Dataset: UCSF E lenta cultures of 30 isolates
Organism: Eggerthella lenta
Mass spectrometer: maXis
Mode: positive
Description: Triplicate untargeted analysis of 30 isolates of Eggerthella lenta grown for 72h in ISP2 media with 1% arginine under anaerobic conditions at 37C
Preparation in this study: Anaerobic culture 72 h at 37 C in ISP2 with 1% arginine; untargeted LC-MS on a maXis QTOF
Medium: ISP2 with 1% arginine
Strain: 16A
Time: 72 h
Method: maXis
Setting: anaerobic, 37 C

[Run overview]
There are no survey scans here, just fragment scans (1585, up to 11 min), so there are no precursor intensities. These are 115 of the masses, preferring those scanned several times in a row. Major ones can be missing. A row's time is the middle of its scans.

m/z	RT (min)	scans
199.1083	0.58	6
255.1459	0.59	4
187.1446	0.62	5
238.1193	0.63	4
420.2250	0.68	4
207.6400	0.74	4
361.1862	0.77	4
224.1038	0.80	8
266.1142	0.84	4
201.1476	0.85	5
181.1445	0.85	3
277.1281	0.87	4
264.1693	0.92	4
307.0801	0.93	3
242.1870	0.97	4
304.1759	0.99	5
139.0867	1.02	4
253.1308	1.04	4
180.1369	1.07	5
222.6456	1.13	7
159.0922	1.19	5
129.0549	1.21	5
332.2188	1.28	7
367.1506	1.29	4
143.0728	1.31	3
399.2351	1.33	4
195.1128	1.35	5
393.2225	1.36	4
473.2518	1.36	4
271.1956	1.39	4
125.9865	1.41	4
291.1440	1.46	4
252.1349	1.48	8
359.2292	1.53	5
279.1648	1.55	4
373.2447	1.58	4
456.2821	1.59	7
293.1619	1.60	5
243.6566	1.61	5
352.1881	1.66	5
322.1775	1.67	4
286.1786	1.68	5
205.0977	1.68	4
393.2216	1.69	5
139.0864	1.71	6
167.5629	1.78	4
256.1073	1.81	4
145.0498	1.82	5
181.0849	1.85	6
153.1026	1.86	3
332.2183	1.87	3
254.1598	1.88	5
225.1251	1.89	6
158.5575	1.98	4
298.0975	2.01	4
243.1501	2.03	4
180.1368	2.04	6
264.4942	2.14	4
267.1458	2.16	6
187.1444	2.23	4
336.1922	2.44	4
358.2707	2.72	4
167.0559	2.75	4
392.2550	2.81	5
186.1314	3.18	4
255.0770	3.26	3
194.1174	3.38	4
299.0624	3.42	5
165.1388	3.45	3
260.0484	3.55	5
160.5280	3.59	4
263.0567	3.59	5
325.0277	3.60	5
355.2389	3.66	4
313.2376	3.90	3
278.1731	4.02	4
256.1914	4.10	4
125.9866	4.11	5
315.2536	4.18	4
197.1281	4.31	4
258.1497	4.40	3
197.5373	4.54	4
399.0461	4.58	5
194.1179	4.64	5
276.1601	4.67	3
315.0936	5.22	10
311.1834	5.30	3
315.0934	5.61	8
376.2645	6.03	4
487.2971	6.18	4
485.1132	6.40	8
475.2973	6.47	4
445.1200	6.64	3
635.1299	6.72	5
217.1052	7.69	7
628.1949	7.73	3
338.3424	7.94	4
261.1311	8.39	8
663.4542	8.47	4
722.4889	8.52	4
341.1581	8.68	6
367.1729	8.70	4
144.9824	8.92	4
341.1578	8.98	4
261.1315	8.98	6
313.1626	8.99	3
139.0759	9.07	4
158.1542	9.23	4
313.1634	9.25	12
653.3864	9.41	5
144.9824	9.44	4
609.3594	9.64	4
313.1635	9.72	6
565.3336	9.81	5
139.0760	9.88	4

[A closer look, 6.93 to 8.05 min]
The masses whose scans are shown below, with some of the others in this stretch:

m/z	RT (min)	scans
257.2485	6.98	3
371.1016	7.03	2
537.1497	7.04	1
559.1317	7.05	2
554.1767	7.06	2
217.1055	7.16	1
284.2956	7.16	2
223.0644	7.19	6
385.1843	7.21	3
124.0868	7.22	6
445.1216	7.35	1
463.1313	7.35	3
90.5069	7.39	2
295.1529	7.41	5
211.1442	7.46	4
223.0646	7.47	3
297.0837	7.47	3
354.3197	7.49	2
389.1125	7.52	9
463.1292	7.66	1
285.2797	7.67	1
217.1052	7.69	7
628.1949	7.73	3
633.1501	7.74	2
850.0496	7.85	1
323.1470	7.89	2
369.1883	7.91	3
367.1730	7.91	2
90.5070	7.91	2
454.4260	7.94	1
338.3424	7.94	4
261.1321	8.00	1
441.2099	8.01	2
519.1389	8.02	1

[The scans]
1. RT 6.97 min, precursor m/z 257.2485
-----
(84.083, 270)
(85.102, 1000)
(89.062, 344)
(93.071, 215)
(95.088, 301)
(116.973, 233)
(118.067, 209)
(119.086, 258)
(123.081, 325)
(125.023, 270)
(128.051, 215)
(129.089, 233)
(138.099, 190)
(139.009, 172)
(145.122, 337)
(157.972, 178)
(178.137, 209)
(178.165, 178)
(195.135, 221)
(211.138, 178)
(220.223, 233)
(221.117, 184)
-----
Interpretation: Low-mass fragments fit 85.102 C6H13+. Formula: undetermined. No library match.

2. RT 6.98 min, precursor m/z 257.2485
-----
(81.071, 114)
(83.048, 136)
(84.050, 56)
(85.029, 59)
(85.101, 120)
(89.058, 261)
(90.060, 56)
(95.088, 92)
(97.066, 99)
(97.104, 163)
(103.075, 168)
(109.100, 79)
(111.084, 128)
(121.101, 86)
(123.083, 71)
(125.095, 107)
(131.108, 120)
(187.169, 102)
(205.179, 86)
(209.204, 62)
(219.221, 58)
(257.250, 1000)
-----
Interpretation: Low-mass fragments fit 131.108 C7H15O2+, 85.101 C6H13+. Formula: undetermined. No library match.

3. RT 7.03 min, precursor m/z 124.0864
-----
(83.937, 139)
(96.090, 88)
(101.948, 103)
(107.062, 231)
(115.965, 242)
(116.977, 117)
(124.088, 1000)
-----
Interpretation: Reads as inorganic or metal-containing ion.

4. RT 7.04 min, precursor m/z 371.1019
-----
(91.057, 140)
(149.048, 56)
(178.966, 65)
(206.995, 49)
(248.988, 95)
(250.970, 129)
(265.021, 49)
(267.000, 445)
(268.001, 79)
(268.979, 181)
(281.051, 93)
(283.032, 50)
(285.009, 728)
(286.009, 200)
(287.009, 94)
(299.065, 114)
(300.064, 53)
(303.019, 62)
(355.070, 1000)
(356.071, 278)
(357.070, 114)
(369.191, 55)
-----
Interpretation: Reads as siloxane background ion.

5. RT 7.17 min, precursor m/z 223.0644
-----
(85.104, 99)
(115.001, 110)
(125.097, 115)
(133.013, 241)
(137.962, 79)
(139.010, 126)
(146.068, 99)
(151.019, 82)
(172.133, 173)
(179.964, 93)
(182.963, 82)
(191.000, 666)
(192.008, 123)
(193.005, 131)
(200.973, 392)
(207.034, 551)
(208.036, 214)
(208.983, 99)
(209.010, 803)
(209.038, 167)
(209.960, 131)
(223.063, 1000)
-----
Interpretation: Low-mass fragments fit 125.097 C8H13O+. Formula: undetermined. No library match.

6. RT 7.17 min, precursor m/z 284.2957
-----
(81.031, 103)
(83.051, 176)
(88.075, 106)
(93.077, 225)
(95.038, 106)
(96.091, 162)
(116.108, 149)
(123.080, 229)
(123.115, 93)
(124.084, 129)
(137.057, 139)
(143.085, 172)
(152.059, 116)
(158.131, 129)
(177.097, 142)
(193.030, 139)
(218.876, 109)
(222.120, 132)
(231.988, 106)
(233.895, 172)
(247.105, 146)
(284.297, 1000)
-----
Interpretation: Best ion formula, uncertain: C18H38NO+. Much of the strong signal is not assigned to this ion.

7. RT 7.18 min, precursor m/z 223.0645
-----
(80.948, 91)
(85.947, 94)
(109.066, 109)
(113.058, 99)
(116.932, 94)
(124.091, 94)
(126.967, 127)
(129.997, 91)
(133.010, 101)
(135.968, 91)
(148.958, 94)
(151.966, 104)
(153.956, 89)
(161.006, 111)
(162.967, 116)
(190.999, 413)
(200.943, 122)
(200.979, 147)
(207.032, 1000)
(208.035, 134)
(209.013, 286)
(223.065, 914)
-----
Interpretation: Low-mass fragments fit 109.066 C7H9O+. Formula: undetermined. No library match.

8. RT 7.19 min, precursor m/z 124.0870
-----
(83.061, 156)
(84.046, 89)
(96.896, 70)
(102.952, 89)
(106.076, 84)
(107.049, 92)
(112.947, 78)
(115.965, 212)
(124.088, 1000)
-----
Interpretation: The ion is C6H10N3+. This scan alone may not settle the call.

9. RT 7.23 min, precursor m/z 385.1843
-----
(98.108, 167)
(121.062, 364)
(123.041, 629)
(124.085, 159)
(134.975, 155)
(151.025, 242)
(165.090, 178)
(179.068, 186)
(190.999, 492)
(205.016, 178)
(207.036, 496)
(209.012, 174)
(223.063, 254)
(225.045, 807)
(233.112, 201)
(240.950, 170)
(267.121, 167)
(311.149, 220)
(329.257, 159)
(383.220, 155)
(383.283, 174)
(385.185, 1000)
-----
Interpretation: Best ion formula, uncertain: C19H29O8+. This scan alone may not settle the call. Much of the strong signal is not assigned to this ion.

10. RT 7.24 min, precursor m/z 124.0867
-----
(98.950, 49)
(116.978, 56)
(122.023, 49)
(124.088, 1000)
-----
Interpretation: Best ion formula, uncertain: C6H10N3+.

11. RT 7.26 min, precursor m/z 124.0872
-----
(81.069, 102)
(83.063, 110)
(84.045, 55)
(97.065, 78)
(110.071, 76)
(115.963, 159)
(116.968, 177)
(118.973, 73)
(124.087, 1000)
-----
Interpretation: Best ion formula, uncertain: C6H10N3+.

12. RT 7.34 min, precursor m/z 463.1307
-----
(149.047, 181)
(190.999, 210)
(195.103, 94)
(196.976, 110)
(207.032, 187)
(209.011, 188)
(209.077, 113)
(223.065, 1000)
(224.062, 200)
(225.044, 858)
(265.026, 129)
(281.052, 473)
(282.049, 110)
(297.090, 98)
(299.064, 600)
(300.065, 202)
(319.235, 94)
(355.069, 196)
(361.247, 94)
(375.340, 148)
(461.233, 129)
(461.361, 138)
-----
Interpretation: Formula: undetermined. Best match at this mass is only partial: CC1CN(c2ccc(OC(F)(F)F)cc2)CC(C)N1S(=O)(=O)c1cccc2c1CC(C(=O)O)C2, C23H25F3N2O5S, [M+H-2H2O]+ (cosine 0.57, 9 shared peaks).

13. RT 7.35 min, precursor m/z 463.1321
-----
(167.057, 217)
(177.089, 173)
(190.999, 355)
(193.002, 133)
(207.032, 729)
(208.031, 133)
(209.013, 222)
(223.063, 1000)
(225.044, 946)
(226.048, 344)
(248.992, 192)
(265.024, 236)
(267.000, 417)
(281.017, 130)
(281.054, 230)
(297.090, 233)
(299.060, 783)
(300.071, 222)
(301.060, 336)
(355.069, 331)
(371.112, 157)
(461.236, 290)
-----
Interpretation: Formula: undetermined. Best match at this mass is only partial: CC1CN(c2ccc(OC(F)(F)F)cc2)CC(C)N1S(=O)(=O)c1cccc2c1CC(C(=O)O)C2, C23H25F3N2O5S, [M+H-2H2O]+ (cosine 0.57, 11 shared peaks).

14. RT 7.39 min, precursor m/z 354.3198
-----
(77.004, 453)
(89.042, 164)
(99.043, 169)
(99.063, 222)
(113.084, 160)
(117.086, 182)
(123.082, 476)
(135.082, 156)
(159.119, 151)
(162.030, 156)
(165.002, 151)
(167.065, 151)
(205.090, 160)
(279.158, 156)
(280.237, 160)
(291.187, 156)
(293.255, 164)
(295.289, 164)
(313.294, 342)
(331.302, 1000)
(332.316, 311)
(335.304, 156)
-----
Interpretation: Low-mass fragments fit 135.082 C9H11O+. Formula: undetermined. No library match.

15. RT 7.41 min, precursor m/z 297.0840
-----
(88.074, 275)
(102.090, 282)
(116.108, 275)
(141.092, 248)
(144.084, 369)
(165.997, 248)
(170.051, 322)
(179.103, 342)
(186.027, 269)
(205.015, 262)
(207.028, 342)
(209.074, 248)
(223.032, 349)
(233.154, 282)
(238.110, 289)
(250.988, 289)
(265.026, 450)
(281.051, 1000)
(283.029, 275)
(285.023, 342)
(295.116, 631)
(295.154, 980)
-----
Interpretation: Best ion formula, uncertain: C12H13F3N2NaO2+. This scan alone may not settle the call. Much of the strong signal is not assigned to this ion.

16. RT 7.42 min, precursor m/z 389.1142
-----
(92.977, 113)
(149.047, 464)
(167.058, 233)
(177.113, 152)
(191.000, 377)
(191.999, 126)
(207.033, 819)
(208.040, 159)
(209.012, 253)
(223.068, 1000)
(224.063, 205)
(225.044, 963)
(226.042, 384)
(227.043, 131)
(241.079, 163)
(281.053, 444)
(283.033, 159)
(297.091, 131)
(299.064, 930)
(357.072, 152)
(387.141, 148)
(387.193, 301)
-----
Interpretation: Formula: undetermined. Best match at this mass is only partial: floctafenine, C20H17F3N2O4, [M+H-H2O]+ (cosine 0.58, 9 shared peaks).

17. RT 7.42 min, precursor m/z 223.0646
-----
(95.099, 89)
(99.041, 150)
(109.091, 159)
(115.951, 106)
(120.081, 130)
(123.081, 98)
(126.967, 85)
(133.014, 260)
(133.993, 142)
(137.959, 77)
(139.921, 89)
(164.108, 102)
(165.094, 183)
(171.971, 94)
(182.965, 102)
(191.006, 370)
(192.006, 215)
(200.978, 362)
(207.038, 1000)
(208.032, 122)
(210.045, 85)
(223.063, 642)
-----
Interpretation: Low-mass fragments fit 120.081 C8H10N+. Formula: undetermined. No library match.

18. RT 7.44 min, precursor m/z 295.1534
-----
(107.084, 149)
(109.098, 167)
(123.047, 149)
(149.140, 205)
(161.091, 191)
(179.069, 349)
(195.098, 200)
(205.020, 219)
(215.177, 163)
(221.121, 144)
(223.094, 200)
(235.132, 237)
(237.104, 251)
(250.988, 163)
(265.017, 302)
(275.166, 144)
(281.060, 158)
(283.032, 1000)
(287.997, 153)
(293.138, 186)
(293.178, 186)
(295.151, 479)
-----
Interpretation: Precursor loses C2H4O2 to 235.132. Low-mass fragments fit 149.140 C5H17N4O+. Formula: undetermined. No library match.

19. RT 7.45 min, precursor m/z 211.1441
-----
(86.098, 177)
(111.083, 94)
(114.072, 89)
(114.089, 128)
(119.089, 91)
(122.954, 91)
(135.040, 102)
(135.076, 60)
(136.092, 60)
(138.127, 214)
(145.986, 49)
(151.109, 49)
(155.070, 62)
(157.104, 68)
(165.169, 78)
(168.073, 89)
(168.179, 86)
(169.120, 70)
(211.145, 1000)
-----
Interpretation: C11H19N2O2+; most likely C11H18N2O2 as [M+H]+. No structure assigned.

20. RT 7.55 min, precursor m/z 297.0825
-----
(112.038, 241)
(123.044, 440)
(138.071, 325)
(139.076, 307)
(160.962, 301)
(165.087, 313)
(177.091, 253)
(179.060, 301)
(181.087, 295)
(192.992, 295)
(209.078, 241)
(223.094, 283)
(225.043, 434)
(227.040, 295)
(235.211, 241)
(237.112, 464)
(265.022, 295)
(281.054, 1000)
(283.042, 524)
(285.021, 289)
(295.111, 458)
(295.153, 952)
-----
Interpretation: Formula: undetermined. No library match.

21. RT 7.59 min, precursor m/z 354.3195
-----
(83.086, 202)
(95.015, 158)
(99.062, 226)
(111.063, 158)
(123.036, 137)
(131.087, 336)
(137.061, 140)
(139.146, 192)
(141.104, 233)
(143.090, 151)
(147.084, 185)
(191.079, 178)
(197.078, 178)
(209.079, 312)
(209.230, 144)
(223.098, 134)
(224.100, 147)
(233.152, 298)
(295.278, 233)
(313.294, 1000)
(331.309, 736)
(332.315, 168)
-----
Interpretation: Low-mass fragments fit 137.061 C8H9O2+, 83.086 C6H11+. Formula: undetermined. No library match.

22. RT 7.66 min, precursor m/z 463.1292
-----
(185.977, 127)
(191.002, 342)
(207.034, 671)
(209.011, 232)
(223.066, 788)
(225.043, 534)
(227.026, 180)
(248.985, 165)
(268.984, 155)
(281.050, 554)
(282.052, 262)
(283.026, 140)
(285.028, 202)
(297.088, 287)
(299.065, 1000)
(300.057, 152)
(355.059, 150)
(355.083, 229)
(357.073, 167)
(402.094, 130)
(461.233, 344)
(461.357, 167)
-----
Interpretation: Formula: undetermined. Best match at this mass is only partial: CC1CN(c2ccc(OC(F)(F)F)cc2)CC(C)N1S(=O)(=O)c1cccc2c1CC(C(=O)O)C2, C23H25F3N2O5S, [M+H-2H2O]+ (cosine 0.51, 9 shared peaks).

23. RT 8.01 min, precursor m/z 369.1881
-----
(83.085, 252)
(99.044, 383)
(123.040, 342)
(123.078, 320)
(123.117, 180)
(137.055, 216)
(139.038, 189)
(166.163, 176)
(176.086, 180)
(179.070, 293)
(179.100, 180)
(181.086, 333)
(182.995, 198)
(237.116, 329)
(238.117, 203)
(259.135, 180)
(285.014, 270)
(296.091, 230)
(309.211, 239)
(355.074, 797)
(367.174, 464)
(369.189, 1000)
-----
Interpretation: Low-mass fragments fit 123.117 C9H15+, 83.085 C6H11+. Formula: undetermined. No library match.

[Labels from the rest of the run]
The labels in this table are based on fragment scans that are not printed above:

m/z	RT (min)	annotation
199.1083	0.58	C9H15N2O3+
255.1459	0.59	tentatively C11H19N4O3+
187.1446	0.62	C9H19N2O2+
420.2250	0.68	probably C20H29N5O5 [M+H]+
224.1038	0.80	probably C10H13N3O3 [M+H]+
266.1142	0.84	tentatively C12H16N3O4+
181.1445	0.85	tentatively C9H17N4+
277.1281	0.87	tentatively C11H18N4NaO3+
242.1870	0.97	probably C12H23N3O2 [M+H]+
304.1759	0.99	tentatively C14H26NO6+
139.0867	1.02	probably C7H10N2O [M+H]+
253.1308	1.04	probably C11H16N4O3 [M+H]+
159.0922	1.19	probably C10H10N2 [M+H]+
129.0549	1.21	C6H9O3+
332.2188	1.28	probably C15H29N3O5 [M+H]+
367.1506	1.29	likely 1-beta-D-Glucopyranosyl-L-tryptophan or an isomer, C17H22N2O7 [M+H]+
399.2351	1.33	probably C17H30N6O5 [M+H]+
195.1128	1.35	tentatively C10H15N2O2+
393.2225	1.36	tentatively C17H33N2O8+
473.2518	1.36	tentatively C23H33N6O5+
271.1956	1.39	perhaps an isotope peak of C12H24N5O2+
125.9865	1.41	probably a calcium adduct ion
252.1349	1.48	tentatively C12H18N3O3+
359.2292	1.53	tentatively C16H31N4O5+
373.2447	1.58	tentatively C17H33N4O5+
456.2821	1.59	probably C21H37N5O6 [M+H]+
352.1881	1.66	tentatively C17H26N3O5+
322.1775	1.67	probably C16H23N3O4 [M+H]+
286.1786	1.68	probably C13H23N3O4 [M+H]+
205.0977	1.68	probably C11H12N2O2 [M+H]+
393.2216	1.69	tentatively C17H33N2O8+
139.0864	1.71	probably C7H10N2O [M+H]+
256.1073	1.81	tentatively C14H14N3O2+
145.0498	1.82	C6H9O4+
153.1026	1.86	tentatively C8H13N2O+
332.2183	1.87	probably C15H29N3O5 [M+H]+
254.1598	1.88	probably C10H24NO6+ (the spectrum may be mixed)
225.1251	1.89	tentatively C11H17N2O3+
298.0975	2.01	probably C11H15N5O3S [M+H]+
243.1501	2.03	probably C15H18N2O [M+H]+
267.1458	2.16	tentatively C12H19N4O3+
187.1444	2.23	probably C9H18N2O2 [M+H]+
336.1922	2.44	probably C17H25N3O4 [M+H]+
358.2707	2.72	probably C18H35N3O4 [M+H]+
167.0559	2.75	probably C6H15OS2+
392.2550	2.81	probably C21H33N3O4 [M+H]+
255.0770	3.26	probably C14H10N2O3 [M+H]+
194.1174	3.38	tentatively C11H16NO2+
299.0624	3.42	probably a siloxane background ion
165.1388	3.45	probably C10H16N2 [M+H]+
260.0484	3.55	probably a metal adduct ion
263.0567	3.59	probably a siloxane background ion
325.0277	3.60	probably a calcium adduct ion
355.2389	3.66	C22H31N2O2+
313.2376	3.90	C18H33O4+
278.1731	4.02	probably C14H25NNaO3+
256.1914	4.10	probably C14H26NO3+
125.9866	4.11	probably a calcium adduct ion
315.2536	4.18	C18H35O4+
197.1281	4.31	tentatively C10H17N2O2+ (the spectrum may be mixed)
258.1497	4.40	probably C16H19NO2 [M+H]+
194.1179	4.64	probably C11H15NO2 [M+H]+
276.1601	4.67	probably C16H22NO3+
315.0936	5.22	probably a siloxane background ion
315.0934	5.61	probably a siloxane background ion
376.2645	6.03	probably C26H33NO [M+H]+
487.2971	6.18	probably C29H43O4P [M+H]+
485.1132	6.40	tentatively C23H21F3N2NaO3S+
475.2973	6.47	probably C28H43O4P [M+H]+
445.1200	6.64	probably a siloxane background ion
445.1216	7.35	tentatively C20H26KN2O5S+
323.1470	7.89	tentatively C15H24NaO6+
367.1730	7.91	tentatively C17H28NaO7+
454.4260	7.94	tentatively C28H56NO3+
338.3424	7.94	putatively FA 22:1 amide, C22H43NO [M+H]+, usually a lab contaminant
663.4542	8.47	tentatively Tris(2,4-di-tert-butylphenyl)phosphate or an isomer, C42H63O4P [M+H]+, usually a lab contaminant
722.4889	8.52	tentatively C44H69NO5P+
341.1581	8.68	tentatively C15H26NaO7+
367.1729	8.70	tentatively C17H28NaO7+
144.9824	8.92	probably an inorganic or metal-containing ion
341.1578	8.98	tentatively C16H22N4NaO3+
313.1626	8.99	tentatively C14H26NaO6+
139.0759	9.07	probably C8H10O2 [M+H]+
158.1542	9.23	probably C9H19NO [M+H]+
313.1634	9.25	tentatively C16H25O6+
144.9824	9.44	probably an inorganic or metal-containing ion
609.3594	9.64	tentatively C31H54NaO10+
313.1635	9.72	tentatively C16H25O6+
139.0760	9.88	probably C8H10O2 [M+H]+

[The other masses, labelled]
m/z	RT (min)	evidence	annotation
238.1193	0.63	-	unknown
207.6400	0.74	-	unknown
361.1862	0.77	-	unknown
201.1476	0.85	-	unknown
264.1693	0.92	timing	probably [M+Na]+ of the molecule that gives 242.1870 (C12H23N3O2)
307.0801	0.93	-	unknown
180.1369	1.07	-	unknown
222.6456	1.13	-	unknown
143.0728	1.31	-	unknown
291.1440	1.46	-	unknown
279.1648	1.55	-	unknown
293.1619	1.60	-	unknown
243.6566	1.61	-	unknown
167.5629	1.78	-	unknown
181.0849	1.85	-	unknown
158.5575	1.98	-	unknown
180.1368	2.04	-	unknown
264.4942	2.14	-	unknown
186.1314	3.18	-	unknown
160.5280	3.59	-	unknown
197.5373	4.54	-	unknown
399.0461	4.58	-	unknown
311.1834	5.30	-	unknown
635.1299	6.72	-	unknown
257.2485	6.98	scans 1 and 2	unknown
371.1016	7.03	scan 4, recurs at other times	probably a siloxane background ion (perhaps background, or a peak's tail)
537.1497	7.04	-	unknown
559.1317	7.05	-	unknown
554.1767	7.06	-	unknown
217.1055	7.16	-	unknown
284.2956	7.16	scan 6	tentatively C18H38NO+ (the spectrum may be mixed)
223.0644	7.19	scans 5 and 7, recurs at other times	unknown (perhaps background, or a peak's tail)
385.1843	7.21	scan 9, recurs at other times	tentatively C19H29O8+ (the spectrum may be mixed) (perhaps background, or a peak's tail)
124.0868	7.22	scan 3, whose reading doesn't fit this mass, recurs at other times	unknown (perhaps background, or a peak's tail)
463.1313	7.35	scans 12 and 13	unknown
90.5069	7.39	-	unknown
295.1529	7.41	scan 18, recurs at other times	unknown (perhaps background, or a peak's tail)
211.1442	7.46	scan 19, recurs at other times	probably C11H18N2O2 [M+H]+ (perhaps background, or a peak's tail)
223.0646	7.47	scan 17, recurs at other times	unknown (perhaps background, or a peak's tail)
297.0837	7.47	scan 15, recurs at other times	tentatively C12H13F3N2NaO2+ (the spectrum may be mixed) (perhaps background, or a peak's tail)
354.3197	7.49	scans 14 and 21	unknown
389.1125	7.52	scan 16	unknown
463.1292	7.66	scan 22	unknown
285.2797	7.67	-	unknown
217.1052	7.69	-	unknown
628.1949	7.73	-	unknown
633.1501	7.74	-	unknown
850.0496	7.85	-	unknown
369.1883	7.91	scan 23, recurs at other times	unknown (perhaps background, or a peak's tail)
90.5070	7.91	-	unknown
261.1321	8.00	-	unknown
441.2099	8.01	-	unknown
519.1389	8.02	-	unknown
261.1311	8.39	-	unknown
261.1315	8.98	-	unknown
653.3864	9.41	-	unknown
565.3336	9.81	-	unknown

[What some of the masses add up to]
- At 0.97 min, 2 masses probably come from one molecule, C12H23N3O2: 242.1870 [M+H]+ and 264.1693 [M+Na]+.